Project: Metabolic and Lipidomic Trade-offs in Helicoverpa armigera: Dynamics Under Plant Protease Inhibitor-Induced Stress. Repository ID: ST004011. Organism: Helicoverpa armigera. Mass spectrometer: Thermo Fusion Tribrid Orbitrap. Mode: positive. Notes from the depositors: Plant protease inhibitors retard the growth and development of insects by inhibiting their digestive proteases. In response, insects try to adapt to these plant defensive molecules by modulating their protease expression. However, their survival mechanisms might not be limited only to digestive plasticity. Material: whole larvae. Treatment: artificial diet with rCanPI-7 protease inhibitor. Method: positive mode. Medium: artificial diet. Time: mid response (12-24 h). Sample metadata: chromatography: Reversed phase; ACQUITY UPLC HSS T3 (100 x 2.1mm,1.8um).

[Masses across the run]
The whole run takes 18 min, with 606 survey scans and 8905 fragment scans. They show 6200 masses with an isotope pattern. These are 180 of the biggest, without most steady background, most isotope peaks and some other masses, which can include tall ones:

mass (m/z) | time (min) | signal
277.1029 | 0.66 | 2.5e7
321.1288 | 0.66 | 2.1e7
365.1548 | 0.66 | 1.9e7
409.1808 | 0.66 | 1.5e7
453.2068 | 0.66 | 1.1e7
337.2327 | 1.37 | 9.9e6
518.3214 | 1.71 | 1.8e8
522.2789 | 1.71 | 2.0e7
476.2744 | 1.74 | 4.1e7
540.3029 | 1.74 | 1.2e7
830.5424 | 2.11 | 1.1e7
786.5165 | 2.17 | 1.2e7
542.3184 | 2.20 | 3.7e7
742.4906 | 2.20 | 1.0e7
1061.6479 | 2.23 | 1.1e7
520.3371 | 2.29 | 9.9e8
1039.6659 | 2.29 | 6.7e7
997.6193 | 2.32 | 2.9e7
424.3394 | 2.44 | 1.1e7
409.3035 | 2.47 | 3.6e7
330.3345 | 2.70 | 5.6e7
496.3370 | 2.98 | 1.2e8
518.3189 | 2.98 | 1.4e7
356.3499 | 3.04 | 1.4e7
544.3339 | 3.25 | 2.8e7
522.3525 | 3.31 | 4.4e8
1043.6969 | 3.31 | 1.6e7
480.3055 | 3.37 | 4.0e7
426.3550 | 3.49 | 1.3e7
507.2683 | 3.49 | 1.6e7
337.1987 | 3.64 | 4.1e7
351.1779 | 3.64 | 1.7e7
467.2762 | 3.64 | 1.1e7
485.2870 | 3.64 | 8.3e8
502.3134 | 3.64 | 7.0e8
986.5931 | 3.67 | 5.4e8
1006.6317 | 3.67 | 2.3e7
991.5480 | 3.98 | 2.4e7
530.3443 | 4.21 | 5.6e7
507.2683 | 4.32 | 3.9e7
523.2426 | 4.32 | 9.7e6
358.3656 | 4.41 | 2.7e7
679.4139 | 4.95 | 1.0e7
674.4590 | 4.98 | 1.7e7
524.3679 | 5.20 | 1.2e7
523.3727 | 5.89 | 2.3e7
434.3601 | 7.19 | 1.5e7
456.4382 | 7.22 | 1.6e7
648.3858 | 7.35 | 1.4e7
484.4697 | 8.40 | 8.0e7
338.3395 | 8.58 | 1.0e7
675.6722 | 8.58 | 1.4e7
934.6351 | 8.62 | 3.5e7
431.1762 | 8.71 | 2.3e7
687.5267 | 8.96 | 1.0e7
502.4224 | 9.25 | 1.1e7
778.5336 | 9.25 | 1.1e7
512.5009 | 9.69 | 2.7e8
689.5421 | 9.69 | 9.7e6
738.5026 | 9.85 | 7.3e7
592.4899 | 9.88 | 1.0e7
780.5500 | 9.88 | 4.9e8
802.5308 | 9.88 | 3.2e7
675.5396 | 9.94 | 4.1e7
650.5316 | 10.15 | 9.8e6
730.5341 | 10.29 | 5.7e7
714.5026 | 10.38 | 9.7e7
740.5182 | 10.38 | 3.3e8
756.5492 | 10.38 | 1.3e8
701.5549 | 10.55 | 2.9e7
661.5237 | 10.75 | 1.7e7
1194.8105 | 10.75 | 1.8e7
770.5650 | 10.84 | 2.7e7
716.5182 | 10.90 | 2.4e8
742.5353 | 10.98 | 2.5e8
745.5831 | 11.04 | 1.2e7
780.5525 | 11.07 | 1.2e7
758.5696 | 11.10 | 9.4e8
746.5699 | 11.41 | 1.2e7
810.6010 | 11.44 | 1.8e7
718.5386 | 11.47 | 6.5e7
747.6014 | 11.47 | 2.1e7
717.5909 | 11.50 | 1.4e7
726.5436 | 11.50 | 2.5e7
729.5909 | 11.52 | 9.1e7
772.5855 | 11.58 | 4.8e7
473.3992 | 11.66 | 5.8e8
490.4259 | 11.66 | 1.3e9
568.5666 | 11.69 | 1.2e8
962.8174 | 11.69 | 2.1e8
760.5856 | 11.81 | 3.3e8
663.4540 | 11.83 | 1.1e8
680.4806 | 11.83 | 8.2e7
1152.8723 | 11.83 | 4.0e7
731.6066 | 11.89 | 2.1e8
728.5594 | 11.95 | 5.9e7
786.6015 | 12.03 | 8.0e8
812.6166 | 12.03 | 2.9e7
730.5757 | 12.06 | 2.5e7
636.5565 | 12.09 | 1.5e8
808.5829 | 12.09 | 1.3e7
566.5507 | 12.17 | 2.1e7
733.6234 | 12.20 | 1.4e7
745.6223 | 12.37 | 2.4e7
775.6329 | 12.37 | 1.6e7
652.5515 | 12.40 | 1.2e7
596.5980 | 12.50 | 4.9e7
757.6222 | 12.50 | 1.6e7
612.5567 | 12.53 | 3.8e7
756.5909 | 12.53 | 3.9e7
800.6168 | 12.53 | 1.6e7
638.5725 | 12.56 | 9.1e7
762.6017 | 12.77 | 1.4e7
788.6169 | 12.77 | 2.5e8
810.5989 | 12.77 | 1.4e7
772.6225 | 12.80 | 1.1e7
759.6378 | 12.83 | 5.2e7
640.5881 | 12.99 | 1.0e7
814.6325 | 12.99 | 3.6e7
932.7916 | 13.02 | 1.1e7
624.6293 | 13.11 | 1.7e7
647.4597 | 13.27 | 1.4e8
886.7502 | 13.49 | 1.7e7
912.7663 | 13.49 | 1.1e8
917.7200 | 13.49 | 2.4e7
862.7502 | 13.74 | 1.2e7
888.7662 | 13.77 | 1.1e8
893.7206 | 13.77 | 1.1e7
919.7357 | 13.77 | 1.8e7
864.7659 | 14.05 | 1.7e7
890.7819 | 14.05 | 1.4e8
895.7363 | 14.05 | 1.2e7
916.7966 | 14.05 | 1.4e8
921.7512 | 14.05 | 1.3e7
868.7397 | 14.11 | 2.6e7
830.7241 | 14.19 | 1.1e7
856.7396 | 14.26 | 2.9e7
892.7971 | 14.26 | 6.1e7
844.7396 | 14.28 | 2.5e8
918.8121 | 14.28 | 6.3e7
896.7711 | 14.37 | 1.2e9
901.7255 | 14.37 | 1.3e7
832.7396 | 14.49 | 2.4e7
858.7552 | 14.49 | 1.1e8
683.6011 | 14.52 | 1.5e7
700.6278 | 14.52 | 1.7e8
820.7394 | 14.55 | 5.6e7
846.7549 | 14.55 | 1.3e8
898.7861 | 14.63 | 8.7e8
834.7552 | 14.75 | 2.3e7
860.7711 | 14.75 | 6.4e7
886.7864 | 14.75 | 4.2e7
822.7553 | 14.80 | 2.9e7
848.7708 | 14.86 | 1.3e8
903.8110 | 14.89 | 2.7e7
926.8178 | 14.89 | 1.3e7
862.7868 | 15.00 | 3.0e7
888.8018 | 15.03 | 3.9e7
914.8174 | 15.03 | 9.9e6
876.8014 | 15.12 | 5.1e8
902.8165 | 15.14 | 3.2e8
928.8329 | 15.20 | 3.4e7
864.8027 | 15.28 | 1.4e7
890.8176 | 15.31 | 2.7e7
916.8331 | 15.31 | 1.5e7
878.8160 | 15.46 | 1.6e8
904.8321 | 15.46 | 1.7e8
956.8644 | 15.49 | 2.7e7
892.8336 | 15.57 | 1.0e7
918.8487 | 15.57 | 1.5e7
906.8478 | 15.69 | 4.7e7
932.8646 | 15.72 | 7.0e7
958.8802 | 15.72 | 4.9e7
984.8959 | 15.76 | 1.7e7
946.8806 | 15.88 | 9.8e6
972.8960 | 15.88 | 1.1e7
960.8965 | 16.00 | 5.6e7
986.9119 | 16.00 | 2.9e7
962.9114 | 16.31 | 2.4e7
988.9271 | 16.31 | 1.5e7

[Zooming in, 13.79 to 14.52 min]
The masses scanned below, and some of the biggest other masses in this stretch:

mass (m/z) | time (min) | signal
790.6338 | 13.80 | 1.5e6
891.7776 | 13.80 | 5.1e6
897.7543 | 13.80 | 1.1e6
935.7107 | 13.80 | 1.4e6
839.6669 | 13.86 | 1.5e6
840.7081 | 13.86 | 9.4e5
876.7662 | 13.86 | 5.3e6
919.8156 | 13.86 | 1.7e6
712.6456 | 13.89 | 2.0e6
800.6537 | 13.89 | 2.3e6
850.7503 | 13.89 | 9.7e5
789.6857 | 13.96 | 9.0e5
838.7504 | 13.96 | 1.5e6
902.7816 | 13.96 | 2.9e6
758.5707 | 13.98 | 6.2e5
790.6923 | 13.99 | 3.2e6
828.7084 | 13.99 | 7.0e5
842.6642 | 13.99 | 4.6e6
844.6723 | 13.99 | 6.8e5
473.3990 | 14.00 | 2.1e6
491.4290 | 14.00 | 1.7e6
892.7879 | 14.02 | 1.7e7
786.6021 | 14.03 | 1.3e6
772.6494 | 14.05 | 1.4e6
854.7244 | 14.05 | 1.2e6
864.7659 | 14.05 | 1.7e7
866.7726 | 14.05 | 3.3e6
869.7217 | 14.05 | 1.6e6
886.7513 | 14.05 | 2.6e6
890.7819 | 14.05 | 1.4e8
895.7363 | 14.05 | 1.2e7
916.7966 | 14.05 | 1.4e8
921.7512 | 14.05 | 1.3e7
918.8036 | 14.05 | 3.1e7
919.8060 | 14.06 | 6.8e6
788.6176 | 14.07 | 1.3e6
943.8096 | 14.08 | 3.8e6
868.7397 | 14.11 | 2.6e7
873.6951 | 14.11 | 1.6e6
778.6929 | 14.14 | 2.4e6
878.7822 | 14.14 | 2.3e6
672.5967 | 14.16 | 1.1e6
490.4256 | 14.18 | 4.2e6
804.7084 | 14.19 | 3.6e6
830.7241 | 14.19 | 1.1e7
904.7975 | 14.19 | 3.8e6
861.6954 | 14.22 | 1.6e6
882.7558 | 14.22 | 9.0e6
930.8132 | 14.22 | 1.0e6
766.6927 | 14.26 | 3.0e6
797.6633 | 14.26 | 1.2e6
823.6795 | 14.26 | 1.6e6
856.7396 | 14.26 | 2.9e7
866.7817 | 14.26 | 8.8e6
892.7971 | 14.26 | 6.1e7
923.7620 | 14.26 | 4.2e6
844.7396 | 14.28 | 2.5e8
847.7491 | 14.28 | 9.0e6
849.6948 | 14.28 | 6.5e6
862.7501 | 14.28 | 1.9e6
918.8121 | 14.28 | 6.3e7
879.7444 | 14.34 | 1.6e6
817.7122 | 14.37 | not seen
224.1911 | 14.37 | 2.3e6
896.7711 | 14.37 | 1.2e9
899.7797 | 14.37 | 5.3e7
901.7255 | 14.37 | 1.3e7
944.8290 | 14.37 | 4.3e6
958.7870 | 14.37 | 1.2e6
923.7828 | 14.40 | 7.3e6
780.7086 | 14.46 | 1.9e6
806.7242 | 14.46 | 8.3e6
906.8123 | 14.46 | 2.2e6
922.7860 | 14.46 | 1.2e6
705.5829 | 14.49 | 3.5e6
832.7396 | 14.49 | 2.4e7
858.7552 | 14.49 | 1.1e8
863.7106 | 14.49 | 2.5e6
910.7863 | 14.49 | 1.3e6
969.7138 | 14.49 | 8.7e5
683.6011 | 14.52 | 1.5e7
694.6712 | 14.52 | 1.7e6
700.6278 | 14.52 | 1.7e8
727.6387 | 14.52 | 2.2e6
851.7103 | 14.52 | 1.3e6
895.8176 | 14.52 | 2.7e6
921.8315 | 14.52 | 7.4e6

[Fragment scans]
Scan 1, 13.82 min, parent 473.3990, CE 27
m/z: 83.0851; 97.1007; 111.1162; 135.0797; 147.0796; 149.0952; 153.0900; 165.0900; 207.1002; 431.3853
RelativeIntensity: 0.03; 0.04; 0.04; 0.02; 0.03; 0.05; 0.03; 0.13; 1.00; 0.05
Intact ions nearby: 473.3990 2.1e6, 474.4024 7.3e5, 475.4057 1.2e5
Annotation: alpha-TOCHOPHERYL ACETATE, C31H52O3, [M+H]+, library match (level 2). SMILES CC(=O)Oc1c(C)c(C)c2c(c1C)CCC(C)(CCCC(C)CCCC(C)CCCC(C)C)O2 Branching and double-bond position are not determined by this spectrum.
Fragment ions: 83.0851: C6H11+; 97.1007: C7H13+; 111.1162: C8H15+; 147.0796: C10H11O+; 149.0952: C10H13O+; 153.0900: C9H13O2+; 165.0900: C10H13O2+; 207.1002: C12H15O3+; 431.3853: C29H51O2+ (loss of C2H2O)

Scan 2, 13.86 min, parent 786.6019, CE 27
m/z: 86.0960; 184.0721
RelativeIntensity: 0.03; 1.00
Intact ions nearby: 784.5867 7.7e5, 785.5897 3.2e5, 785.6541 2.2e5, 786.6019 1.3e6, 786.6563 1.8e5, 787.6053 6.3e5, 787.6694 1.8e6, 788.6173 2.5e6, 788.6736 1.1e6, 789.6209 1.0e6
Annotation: Ion formula C44H85NO8P+; adduct and structure open. (p = 1.00). Likely class: Glycerophospholipids.
Fragment ions: 184.0721: C5H15NO4P+

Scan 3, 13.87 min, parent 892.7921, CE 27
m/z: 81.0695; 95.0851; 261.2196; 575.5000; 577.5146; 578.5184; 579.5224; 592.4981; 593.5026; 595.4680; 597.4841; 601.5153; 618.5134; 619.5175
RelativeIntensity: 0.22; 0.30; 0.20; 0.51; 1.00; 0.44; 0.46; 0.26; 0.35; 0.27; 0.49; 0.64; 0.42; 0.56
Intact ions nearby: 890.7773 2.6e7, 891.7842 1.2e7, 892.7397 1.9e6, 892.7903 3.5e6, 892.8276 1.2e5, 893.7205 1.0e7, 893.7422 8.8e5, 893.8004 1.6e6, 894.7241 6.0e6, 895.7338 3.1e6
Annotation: Ion formula C55H104NO7+; adduct and structure open. The selected precursor is its M+2 isotope peak. (p = 0.91)

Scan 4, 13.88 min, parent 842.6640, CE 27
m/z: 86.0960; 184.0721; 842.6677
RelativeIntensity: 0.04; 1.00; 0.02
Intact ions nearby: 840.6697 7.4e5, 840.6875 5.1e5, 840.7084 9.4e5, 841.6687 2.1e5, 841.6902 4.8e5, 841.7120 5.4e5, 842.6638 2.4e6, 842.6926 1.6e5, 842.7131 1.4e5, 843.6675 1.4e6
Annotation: Likely formula C48H92NO8P ([M+H]+, ion C48H93NO8P+). (p = 1.00).
Fragment ions: 184.0721: C5H15NO4P+; 842.6677: precursor

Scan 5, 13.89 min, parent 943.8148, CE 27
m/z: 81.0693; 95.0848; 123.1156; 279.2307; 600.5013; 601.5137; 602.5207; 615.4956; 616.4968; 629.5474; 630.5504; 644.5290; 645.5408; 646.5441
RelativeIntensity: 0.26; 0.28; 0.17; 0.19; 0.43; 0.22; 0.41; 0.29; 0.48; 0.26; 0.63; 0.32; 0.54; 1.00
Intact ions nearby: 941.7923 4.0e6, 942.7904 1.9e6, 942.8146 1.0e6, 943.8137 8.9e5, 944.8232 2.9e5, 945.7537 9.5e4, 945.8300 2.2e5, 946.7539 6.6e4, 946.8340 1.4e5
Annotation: Tentative composition C59H108NO7+.

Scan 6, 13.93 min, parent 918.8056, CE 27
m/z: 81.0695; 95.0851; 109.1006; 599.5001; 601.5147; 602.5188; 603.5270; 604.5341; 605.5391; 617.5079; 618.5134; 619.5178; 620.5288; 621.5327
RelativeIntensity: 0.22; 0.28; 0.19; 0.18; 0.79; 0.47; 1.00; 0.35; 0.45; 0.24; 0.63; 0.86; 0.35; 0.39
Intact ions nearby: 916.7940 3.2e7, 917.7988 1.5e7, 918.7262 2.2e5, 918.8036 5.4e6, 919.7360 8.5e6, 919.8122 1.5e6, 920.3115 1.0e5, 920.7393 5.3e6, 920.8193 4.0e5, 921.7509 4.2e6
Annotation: Tentative composition C57H108NO7+. (p = 0.88). Likely class: Glycerolipids.
Fragment ions: 81.0695: C6H9+; 95.0851: C7H11+; 109.1006: C8H13+; 601.5147: C39H69O4+; 603.5270: C39H71O4+; 617.5079: C39H69O5+

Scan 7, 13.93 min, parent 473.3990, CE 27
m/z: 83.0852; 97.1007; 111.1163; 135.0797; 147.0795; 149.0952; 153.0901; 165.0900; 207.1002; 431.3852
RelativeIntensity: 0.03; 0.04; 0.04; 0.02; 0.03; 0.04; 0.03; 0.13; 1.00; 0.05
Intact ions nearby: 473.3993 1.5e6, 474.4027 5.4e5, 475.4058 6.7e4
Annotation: alpha-TOCHOPHERYL ACETATE, C31H52O3, [M+H]+, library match (level 2). SMILES CC(=O)Oc1c(C)c(C)c2c(c1C)CCC(C)(CCCC(C)CCCC(C)CCCC(C)C)O2 Chain isomers are possible.
Fragment ions: 83.0852: C6H11+; 97.1007: C7H13+; 111.1163: C8H15+; 147.0795: C10H11O+; 149.0952: C10H13O+; 153.0901: C9H13O2+; 165.0900: C10H13O2+; 207.1002: C12H15O3+; 431.3852: C29H51O2+ (loss of C2H2O)

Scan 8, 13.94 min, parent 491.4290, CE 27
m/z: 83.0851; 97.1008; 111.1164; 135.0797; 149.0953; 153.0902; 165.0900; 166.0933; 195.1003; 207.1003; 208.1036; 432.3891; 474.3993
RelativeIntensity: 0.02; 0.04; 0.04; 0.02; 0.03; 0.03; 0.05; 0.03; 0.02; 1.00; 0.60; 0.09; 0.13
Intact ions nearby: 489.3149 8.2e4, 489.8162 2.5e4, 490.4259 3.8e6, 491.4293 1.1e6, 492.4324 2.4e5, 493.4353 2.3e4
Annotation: Tentatively alpha-TOCHOPHERYL ACETATE, CC(=O)Oc1c(C)c(C)c2c(c1C)CCC(C)(CCCC(C)CCCC(C)CCCC(C)C)O2 or a related isomer (C31H52O3, [M+NH4]+). The selected precursor is its M+1 isotope peak. (p = 0.58)

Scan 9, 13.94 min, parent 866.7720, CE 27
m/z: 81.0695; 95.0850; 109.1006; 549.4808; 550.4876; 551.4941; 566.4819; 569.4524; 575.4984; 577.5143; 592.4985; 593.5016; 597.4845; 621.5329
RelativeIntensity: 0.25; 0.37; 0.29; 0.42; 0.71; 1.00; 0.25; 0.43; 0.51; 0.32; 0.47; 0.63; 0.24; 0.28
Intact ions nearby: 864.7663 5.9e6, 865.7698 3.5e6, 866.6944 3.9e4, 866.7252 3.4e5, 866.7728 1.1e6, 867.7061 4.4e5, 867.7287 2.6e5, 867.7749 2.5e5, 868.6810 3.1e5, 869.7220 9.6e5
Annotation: Ion formula C53H102NO7+; adduct and structure open. The selected precursor is its M+2 isotope peak. (p = 0.91)

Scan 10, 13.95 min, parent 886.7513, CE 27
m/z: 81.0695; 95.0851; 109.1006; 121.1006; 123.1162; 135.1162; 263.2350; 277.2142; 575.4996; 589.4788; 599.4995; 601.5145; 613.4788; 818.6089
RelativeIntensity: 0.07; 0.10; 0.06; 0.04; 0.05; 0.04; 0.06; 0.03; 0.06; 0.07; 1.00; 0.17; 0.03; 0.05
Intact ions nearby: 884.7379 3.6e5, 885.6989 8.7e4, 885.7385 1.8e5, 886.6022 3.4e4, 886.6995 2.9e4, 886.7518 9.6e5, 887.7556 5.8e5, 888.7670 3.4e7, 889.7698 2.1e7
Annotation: Tentative composition C55H100NO7+.
Fragment ions: 81.0695: C6H9+; 95.0851: C7H11+; 109.1006: C8H13+; 123.1162: C9H15+; 263.2350: C18H31O+; 575.4996: C37H67O4+; 589.4788: C37H65O5+; 599.4995: C39H67O4+; 601.5145: C39H69O4+

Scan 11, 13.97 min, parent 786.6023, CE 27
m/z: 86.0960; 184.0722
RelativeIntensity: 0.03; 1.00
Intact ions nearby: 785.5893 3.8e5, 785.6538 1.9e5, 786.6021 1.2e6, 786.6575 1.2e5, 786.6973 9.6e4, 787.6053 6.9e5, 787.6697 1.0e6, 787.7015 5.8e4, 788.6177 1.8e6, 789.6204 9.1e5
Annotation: Ion formula C44H85NO8P+; adduct and structure open. (p = 1.00).
Fragment ions: 184.0722: C5H15NO4P+

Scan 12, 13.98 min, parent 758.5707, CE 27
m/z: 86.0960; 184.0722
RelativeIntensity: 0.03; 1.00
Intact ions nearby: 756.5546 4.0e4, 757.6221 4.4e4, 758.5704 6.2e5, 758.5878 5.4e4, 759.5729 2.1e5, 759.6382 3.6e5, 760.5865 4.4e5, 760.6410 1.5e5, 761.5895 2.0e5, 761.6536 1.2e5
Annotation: [M+H]+ of PC 34:2, C42H80NO8P. (p = 0.99).
Fragment ions: 184.0722: C5H15NO4P+

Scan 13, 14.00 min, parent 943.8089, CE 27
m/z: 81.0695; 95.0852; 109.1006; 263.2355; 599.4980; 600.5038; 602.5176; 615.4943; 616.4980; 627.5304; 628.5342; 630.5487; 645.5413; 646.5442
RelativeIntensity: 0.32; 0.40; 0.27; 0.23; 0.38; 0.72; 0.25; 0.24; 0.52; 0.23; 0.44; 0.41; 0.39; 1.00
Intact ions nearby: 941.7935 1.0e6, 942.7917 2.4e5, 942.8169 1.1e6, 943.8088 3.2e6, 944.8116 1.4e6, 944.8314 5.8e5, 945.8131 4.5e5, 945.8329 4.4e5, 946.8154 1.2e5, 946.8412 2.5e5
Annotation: Tentative composition C58H107N2O7+. Another ion of the same compound would help confirm this. (p = 0.72).
Fragment ions: 81.0695: C6H9+; 95.0852: C7H11+; 109.1006: C8H13+; 263.2355: C18H31O+

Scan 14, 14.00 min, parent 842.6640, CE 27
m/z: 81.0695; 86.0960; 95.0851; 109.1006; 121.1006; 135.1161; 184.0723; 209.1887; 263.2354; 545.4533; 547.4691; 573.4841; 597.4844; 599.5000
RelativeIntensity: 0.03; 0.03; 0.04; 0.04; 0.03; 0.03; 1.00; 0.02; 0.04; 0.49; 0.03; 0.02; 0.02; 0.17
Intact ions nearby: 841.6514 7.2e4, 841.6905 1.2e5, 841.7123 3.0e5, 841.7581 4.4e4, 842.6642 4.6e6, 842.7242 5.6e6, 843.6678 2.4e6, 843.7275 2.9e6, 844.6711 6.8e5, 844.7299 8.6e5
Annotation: Likely formula C48H92NO8P ([M+H]+, ion C48H93NO8P+). (p = 0.92).
Fragment ions: 95.0851: C7H11+; 184.0723: C5H15NO4P+; 545.4533: C35H61O4+

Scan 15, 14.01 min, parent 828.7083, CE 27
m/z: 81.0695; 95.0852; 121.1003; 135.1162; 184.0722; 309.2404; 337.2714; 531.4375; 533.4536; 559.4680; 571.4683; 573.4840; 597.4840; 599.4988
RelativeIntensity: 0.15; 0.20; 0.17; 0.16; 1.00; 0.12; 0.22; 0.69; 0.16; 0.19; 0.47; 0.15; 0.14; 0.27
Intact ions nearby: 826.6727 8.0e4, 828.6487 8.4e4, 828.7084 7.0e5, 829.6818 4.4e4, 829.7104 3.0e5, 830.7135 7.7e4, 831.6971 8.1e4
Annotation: [M+NH4]+ of TG 49:5, C52H90O6 (rule-based lipid annotation).
Fragment ions: 81.0695: C6H9+; 95.0852: C7H11+; 121.1003: C9H13+; 135.1162: C10H15+; 309.2404: C19H33O3+; 337.2714: C21H37O3+; 531.4375: C34H59O4+; 533.4536: C34H61O4+; 559.4680: C36H63O4+; 571.4683: C37H63O4+; 573.4840: C37H65O4+; 597.4840: C39H65O4+; 599.4988: C39H67O4+

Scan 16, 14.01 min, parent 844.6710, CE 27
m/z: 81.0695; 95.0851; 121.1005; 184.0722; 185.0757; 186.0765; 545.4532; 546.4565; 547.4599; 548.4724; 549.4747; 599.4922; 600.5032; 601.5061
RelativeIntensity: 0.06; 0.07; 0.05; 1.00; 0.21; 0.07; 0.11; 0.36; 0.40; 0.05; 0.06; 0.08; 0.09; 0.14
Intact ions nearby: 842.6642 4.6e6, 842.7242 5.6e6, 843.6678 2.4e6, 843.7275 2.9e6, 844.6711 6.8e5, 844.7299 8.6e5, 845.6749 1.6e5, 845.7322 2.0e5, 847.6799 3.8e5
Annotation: Likely the lipid PC 40:2 (C48H92NO8P, [M+H]+). The selected precursor is its M+2 isotope peak. (p = 0.84) The spectrum may be mixed.

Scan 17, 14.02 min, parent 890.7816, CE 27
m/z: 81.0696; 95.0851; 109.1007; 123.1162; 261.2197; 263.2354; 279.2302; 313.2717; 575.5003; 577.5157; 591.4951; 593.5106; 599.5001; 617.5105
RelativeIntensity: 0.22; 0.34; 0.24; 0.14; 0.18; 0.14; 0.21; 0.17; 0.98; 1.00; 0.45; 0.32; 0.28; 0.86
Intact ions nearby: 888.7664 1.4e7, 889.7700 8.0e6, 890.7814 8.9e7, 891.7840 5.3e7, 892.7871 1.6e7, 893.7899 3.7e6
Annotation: Tentative composition C55H104NO7+.
Fragment ions: 81.0696: C6H9+; 95.0851: C7H11+; 109.1007: C8H13+; 123.1162: C9H15+; 261.2197: C18H29O+; 263.2354: C18H31O+; 279.2302: C18H31O2+; 313.2717: C19H37O3+; 575.5003: C37H67O4+; 577.5157: C37H69O4+; 591.4951: C37H67O5+; 593.5106: C37H69O5+; 617.5105: C39H69O5+

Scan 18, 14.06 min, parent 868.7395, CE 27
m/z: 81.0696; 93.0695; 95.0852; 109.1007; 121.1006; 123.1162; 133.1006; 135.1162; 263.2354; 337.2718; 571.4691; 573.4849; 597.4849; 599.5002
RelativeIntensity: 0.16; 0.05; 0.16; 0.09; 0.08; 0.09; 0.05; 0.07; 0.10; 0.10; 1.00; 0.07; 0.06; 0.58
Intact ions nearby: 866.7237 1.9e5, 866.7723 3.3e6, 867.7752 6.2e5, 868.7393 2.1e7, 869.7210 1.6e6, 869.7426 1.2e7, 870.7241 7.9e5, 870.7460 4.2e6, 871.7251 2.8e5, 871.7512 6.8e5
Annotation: Lipid: TG 52:6 (C55H94O6, [M+NH4]+).
Fragment ions: 81.0696: C6H9+; 93.0695: C7H9+; 95.0852: C7H11+; 109.1007: C8H13+; 121.1006: C9H13+; 123.1162: C9H15+; 133.1006: C10H13+; 135.1162: C10H15+; 263.2354: C18H31O+; 337.2718: C21H37O3+; 571.4691: C37H63O4+; 573.4849: C37H65O4+; 597.4849: C39H65O4+; 599.5002: C39H67O4+

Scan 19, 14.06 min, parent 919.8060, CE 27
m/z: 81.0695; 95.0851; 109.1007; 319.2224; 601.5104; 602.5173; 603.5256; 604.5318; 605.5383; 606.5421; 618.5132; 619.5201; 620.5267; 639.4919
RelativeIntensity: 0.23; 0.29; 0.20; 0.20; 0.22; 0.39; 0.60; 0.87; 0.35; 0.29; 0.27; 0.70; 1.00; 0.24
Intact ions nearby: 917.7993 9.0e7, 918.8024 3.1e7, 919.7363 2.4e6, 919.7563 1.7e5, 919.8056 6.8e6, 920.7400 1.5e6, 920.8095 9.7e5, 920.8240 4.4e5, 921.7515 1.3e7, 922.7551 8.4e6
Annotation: Ion formula C56H107N2O7+; adduct and structure open. Another ion of the same compound would help confirm this. (p = 0.90).
Fragment ions: 81.0695: C6H9+; 95.0851: C7H11+; 109.1007: C8H13+; 603.5256: C34H71N2O6+; 604.5318: C38H70NO4+; 605.5383: C34H73N2O6+; 606.5421: C38H72NO4+; 619.5201: C34H71N2O7+; 620.5267: C38H70NO5+; 639.4919: C36H67N2O7+

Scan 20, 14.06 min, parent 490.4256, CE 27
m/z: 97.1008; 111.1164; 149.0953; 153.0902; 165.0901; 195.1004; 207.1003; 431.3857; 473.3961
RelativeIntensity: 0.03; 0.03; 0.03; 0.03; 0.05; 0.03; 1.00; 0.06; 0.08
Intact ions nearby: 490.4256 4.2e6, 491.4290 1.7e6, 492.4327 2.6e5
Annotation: Tentative: alpha-TOCHOPHERYL ACETATE (C31H52O3, [M+NH4]+), CC(=O)Oc1c(C)c(C)c2c(c1C)CCC(C)(CCCC(C)CCCC(C)CCCC(C)C)O2, or a close isomer. Branching and double-bond position are not determined by this spectrum.
Fragment ions: 97.1008: C7H13+; 111.1164: C8H15+; 149.0953: C10H13O+; 153.0902: C9H13O2+; 165.0901: C10H13O2+; 195.1004: C11H15O3+; 207.1003: C12H15O3+; 431.3857: C29H51O2+ (loss of C2H5NO)

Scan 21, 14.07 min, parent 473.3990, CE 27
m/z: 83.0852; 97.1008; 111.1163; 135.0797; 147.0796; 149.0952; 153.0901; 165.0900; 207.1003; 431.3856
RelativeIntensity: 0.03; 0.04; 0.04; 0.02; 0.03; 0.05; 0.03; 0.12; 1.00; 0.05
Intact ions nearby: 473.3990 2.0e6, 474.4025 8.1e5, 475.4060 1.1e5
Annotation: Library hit: alpha-TOCHOPHERYL ACETATE; C31H52O3; [M+H]+; C(C)(CCCC(C)C)CCCC(C)CCCC1(C)CCc2c(C)c(OC(C)=O)c(C)c(C)c2O1. Chain isomers are possible.
Fragment ions: 83.0852: C6H11+; 97.1008: C7H13+; 111.1163: C8H15+; 147.0796: C10H11O+; 149.0952: C10H13O+; 153.0901: C9H13O2+; 165.0900: C10H13O2+; 207.1003: C12H15O3+; 431.3856: C29H51O2+ (loss of C2H2O)

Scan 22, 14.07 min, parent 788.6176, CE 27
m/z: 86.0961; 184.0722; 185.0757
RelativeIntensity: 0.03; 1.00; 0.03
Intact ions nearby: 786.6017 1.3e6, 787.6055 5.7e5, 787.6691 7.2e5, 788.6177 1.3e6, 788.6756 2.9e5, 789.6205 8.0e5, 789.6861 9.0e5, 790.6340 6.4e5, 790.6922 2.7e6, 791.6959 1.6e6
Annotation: Likely formula C44H86NO8P ([M+H]+, ion C44H87NO8P+). (p = 0.99).
Fragment ions: 184.0722: C5H15NO4P+

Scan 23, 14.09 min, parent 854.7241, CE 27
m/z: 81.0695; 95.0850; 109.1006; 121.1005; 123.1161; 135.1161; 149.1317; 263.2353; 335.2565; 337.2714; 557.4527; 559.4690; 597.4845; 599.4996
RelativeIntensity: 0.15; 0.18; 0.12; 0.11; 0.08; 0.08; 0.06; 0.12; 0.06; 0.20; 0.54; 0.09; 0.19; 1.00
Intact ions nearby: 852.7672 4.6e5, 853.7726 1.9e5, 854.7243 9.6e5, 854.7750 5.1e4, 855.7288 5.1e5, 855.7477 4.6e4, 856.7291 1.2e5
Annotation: [M+NH4]+ of TG 51:6, C54H92O6 (rule-based lipid annotation). Sum composition; the individual chains are not resolved.
Fragment ions: 81.0695: C6H9+; 95.0850: C7H11+; 109.1006: C8H13+; 121.1005: C9H13+; 123.1161: C9H15+; 135.1161: C10H15+; 149.1317: C11H17+; 263.2353: C18H31O+; 335.2565: C21H35O3+; 337.2714: C21H37O3+; 557.4527: C36H61O4+; 559.4690: C36H63O4+; 597.4845: C39H65O4+; 599.4996: C39H67O4+

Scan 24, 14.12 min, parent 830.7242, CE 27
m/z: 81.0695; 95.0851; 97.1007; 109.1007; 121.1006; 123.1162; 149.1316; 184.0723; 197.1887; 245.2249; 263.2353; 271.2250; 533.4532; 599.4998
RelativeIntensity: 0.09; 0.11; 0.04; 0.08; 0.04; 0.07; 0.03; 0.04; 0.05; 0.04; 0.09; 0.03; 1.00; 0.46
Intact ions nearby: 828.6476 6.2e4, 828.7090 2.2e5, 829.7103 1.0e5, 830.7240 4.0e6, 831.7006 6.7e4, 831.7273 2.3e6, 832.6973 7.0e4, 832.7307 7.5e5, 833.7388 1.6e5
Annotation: [M+NH4]+ of TG 49:4, C52H92O6 (rule-based lipid annotation).
Fragment ions: 81.0695: C6H9+; 95.0851: C7H11+; 109.1007: C8H13+; 121.1006: C9H13+; 123.1162: C9H15+; 197.1887: C13H25O+; 263.2353: C18H31O+; 533.4532: C34H61O4+; 599.4998: C39H67O4+

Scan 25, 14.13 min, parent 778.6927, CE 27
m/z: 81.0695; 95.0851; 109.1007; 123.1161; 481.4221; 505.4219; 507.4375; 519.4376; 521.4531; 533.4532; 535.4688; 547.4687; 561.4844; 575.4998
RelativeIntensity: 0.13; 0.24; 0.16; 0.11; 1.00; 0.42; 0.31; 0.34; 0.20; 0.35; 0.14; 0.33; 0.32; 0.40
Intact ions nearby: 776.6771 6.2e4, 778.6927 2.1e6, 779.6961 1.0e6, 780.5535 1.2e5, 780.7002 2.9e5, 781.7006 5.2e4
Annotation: triacylglycerol; TG 45:2; C48H88O6; [M+NH4]+.
Fragment ions: 81.0695: C6H9+; 95.0851: C7H11+; 109.1007: C8H13+; 123.1161: C9H15+; 481.4221: C30H57O4+; 505.4219: C32H57O4+; 507.4375: C32H59O4+; 519.4376: C33H59O4+; 521.4531: C33H61O4+; 533.4532: C34H61O4+; 535.4688: C34H63O4+; 547.4687: C35H63O4+; 561.4844: C36H65O4+; 575.4998: C37H67O4+

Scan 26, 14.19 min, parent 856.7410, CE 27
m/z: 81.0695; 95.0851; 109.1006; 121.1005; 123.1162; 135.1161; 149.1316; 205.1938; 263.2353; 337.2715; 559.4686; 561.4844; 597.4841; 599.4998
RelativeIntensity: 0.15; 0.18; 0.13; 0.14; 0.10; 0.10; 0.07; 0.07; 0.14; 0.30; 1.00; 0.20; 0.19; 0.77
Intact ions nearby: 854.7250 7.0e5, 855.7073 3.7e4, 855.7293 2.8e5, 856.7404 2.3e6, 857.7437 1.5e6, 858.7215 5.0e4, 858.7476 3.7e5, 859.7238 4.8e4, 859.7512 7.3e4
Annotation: Lipid: TG 51:5 (C54H94O6, [M+NH4]+).
Fragment ions: 81.0695: C6H9+; 95.0851: C7H11+; 109.1006: C8H13+; 121.1005: C9H13+; 123.1162: C9H15+; 135.1161: C10H15+; 149.1316: C11H17+; 205.1938: C15H25+; 263.2353: C18H31O+; 337.2715: C21H37O3+; 559.4686: C36H63O4+; 561.4844: C36H65O4+; 597.4841: C39H65O4+; 599.4998: C39H67O4+

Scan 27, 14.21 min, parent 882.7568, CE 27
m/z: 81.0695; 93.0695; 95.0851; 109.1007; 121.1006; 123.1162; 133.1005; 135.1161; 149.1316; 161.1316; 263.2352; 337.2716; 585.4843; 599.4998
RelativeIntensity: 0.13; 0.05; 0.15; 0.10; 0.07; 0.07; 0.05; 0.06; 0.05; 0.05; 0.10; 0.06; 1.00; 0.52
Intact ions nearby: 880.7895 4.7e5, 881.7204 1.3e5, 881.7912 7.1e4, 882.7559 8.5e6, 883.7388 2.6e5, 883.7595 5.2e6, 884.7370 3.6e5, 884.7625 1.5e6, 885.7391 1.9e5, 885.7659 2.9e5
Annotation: [M+NH4]+ of TG 53:6, C56H96O6 (rule-based lipid annotation).
Fragment ions: 81.0695: C6H9+; 93.0695: C7H9+; 95.0851: C7H11+; 109.1007: C8H13+; 121.1006: C9H13+; 123.1162: C9H15+; 133.1005: C10H13+; 135.1161: C10H15+; 149.1316: C11H17+; 161.1316: C12H17+; 263.2352: C18H31O+; 337.2716: C21H37O3+; 585.4843: C38H65O4+; 599.4998: C39H67O4+

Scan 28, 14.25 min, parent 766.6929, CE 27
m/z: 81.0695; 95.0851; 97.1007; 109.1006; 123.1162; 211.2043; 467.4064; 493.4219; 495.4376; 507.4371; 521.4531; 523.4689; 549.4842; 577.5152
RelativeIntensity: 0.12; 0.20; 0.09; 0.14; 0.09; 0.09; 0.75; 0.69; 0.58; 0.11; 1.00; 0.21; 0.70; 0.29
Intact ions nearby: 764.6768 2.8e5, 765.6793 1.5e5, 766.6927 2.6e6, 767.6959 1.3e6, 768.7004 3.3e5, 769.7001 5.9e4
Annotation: Lipid: TG 44:1 (C47H88O6, [M+NH4]+).
Fragment ions: 81.0695: C6H9+; 95.0851: C7H11+; 97.1007: C7H13+; 109.1006: C8H13+; 123.1162: C9H15+; 211.2043: C14H27O+; 467.4064: C29H55O4+; 493.4219: C31H57O4+; 495.4376: C31H59O4+; 507.4371: C32H59O4+; 521.4531: C33H61O4+; 523.4689: C33H63O4+; 549.4842: C35H65O4+; 577.5152: C37H69O4+ (loss of C10H23NO2)

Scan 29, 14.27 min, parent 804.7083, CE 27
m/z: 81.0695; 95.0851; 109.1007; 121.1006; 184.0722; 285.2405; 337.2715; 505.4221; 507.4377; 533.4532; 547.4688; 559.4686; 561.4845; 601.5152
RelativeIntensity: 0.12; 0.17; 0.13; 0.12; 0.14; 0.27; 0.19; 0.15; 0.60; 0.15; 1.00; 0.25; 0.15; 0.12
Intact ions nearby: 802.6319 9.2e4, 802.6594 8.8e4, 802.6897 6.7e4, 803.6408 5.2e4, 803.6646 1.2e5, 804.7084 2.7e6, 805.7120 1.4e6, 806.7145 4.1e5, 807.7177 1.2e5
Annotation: triacylglycerol; TG 47:3; C50H90O6; [M+NH4]+.
Fragment ions: 81.0695: C6H9+; 95.0851: C7H11+; 109.1007: C8H13+; 121.1006: C9H13+; 285.2405: C17H33O3+; 337.2715: C21H37O3+; 505.4221: C32H57O4+; 507.4377: C32H59O4+; 533.4532: C34H61O4+; 547.4688: C35H63O4+; 559.4686: C36H63O4+; 561.4845: C36H65O4+; 601.5152: C39H69O4+

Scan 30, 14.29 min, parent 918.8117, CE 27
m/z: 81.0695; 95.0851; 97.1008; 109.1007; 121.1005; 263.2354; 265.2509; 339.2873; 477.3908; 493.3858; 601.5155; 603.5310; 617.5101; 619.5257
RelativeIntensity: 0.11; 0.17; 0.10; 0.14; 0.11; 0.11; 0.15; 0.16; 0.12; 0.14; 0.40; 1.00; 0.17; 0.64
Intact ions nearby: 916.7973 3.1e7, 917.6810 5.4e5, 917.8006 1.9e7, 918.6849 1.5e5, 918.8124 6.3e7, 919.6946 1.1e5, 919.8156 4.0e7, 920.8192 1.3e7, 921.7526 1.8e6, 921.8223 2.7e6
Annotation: Likely formula C57H104O7 ([M+NH4]+, ion C57H108NO7+). (p = 0.97). Likely class: Glycerolipids.
Fragment ions: 81.0695: C6H9+; 95.0851: C7H11+; 97.1008: C7H13+; 109.1007: C8H13+; 121.1005: C9H13+; 263.2354: C18H31O+; 265.2509: C18H33O+; 339.2873: C21H39O3+; 477.3908: C30H53O4+; 493.3858: C30H53O5+; 601.5155: C39H69O4+; 603.5310: C39H71O4+; 617.5101: C39H69O5+; 619.5257: C39H71O5+

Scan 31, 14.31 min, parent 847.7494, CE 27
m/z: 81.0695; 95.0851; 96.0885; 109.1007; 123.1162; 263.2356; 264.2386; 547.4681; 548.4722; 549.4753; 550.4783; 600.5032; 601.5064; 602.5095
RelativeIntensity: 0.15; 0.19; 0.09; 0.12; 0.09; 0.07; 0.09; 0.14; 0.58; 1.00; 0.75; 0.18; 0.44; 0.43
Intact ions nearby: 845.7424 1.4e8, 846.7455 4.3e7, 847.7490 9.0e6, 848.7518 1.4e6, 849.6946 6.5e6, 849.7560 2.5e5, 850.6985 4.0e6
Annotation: Ion formula C52H99N2O6+; adduct and structure open. Another ion of the same compound would help confirm this. (p = 0.94).
Fragment ions: 81.0695: C6H9+; 95.0851: C7H11+; 109.1007: C8H13+; 123.1162: C9H15+; 263.2356: C18H31O+; 550.4783: C34H64NO4+; 601.5064: C34H69N2O6+; 602.5095: C38H68NO4+

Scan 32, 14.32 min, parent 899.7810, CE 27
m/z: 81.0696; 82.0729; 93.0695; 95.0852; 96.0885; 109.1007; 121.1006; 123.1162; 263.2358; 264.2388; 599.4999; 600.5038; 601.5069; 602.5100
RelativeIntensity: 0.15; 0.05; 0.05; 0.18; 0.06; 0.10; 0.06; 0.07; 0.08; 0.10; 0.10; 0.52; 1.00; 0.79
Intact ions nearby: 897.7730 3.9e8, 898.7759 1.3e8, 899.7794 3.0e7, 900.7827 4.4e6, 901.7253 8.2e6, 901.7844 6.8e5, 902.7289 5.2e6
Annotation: Ion formula C56H103N2O6+; adduct and structure open. Another ion of the same compound would help confirm this. (p = 0.97).
Fragment ions: 81.0696: C6H9+; 93.0695: C7H9+; 95.0852: C7H11+; 109.1007: C8H13+; 121.1006: C9H13+; 123.1162: C9H15+; 263.2358: C18H31O+; 601.5069: C34H69N2O6+; 602.5100: C38H68NO4+

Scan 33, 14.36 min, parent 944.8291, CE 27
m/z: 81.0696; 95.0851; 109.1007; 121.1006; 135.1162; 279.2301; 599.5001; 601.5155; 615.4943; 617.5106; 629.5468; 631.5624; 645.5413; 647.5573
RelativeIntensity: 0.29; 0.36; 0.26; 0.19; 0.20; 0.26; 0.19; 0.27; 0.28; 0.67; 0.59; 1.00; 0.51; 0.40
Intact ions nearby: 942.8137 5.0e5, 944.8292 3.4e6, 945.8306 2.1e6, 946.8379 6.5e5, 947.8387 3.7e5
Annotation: Tentative composition C59H110NO7+.
Fragment ions: 81.0696: C6H9+; 95.0851: C7H11+; 109.1007: C8H13+; 121.1006: C9H13+; 135.1162: C10H15+; 279.2301: C18H31O2+; 599.5001: C39H67O4+; 601.5155: C39H69O4+; 615.4943: C39H67O5+; 617.5106: C39H69O5+; 629.5468: C41H73O4+; 631.5624: C41H75O4+; 645.5413: C41H73O5+; 647.5573: C41H75O5+

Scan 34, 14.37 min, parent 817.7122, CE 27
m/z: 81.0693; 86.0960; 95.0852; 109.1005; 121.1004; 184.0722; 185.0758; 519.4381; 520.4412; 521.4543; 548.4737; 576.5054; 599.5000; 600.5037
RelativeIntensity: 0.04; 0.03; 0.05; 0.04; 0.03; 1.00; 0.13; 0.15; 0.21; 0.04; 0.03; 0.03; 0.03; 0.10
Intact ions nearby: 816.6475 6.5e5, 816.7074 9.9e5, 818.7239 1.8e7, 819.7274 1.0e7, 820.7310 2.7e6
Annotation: Lipid: SM 42:0;O2 (C47H97N2O6P, [M+H]+).
Fragment ions: 81.0693: C6H9+; 95.0852: C7H11+; 184.0722: C5H15NO4P+

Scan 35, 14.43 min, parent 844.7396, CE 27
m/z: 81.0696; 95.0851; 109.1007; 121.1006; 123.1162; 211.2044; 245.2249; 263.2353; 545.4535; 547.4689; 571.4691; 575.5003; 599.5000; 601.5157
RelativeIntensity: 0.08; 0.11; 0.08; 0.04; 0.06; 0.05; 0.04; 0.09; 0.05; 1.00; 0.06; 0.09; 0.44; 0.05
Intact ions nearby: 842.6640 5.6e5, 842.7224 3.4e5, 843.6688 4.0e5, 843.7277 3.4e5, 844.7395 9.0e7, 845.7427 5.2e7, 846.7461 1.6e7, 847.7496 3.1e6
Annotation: Level 3: TG 50:4 | C53H94O6 | [M+NH4]+.
Fragment ions: 81.0696: C6H9+; 95.0851: C7H11+; 109.1007: C8H13+; 121.1006: C9H13+; 123.1162: C9H15+; 211.2044: C14H27O+; 263.2353: C18H31O+; 545.4535: C35H61O4+; 547.4689: C35H63O4+; 571.4691: C37H63O4+; 575.5003: C37H67O4+; 599.5000: C39H67O4+; 601.5157: C39H69O4+

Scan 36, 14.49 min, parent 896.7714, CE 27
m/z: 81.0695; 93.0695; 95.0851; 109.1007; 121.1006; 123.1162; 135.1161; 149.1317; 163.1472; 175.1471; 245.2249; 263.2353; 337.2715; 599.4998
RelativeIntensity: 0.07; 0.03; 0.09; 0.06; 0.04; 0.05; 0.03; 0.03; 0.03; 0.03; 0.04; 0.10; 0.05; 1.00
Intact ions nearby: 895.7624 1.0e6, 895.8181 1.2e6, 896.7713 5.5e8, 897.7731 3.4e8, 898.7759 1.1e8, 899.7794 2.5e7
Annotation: Level 3: TG 54:6 | C57H98O6 | [M+NH4]+.
Fragment ions: 81.0695: C6H9+; 95.0851: C7H11+; 109.1007: C8H13+; 121.1006: C9H13+; 123.1162: C9H15+; 245.2249: C18H29+; 263.2353: C18H31O+; 337.2715: C21H37O3+; 599.4998: C39H67O4+

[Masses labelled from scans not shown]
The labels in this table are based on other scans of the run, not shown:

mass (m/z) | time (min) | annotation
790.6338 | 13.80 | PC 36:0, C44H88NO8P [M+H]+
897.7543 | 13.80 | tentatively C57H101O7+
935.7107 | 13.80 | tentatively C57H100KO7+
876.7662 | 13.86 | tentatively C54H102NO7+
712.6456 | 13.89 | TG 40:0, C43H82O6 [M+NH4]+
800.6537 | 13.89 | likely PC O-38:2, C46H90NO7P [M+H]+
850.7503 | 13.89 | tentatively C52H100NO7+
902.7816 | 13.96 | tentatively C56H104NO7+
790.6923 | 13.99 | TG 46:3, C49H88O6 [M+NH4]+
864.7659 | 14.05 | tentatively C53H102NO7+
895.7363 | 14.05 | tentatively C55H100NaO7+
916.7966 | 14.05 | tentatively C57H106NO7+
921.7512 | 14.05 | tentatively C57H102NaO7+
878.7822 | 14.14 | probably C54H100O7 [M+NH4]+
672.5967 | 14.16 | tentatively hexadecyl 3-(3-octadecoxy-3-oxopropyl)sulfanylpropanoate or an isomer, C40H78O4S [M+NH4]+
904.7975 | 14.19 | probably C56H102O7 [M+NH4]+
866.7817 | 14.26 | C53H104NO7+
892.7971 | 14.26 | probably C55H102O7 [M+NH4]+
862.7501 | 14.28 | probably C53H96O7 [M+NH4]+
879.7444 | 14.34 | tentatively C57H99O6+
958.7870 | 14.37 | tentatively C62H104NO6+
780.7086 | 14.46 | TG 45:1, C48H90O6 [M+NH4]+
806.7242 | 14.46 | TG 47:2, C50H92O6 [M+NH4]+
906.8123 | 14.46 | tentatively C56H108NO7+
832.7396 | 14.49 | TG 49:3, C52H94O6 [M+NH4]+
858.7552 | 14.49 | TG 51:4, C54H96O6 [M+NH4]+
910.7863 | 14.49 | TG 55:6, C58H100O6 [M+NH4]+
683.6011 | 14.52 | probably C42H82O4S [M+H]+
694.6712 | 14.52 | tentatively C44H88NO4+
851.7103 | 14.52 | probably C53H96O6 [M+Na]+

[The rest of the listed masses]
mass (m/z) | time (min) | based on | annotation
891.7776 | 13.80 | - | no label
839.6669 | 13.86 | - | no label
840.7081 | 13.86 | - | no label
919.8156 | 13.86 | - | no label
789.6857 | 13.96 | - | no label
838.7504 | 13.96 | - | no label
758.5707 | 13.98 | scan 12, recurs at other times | PC 34:2, C42H80NO8P [M+H]+ (perhaps background, or a peak's tail)
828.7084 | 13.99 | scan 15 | TG 49:5, C52H90O6 [M+NH4]+
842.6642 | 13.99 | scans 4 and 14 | probably C48H92NO8P [M+H]+
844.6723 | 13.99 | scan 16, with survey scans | probably an isotope peak of 842.6642
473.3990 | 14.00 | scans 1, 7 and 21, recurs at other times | putatively alpha-TOCHOPHERYL ACETATE or an isomer, C31H52O3 [M+H]+ (perhaps background, or a peak's tail)
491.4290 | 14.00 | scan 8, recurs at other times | perhaps an isotope peak of C31H56NO3+ (perhaps background, or a peak's tail)
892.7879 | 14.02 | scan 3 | perhaps an isotope peak of C55H104NO7+
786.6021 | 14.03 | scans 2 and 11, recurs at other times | C44H85NO8P+ (perhaps background, or a peak's tail)
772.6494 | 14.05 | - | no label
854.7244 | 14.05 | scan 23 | TG 51:6, C54H92O6 [M+NH4]+
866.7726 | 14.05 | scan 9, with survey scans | probably an isotope peak of 864.7659
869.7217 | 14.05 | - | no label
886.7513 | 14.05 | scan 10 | tentatively C55H100NO7+
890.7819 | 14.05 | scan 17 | tentatively C55H104NO7+
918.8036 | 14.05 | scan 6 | tentatively C57H108NO7+
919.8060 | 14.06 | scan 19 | probably C56H107N2O7+
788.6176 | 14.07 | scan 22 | probably C44H86NO8P [M+H]+
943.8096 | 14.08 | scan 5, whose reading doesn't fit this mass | no label
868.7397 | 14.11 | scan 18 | TG 52:6, C55H94O6 [M+NH4]+
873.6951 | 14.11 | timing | probably [M+Na]+ of the molecule that gives 868.7397 (TG 52:6)
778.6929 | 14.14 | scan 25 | TG 45:2, C48H88O6 [M+NH4]+
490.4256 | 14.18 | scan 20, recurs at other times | tentatively alpha-TOCHOPHERYL ACETATE or an isomer, C31H52O3 [M+NH4]+ (perhaps background, or a peak's tail)
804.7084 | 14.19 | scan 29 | TG 47:3, C50H90O6 [M+NH4]+
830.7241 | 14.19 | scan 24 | TG 49:4, C52H92O6 [M+NH4]+
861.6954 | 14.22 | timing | probably [M+Na]+ of the molecule that gives 856.7396 (TG 51:5)
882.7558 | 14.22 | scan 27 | TG 53:6, C56H96O6 [M+NH4]+
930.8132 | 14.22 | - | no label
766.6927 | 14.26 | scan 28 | TG 44:1, C47H88O6 [M+NH4]+
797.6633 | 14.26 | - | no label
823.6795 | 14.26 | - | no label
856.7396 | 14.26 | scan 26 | TG 51:5, C54H94O6 [M+NH4]+
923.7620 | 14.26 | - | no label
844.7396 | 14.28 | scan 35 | TG 50:4, C53H94O6 [M+NH4]+
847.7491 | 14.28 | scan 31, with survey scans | probably an isotope peak of 844.7396, and not the ion that its scan alone suggests
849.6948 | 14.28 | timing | probably [M+Na]+ of the molecule that gives 844.7396 (TG 50:4)
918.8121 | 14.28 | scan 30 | probably C57H104O7 [M+NH4]+
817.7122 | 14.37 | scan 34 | SM 42:0;O2, C47H97N2O6P [M+H]+ (not in the survey scan, so doubtful)
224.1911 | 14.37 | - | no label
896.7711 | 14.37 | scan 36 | TG 54:6, C57H98O6 [M+NH4]+
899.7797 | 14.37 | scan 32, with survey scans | probably an isotope peak of 896.7711, and not the ion that its scan alone suggests
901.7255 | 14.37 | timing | probably [M+Na]+ of the molecule that gives 896.7711 (TG 54:6)
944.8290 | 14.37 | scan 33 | tentatively C59H110NO7+
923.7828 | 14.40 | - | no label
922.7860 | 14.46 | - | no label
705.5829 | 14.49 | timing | probably [M+Na]+ of the molecule that gives 683.6011 (C42H82O4S)
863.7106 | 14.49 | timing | probably [M+Na]+ of the molecule that gives 858.7552 (TG 51:4)
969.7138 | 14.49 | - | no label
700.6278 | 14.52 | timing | probably [M+NH4]+ of the molecule that gives 683.6011 (C42H82O4S)
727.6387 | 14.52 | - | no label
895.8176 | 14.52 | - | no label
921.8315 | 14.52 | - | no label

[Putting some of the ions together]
- At 14.11 min, 2 masses probably come from one molecule, TG 52:6 (C55H94O6): 868.7397 [M+NH4]+ and 873.6951 [M+Na]+.
- At 14.26 min, 2 masses probably come from one molecule, TG 51:5 (C54H94O6): 856.7396 [M+NH4]+ and 861.6954 [M+Na]+.
- At 14.28 min, 2 masses probably come from one molecule, TG 50:4 (C53H94O6): 844.7396 [M+NH4]+ and 849.6948 [M+Na]+.
- At 14.37 min, 2 masses probably come from one molecule, TG 54:6 (C57H98O6): 896.7711 [M+NH4]+ and 901.7255 [M+Na]+.
- At 14.49 min, 2 masses probably come from one molecule, TG 51:4 (C54H96O6): 858.7552 [M+NH4]+ and 863.7106 [M+Na]+.
- At 14.52 min, 3 masses probably come from one molecule, C42H82O4S: 683.6011 [M+H]+, 705.5829 [M+Na]+ and 700.6278 [M+NH4]+.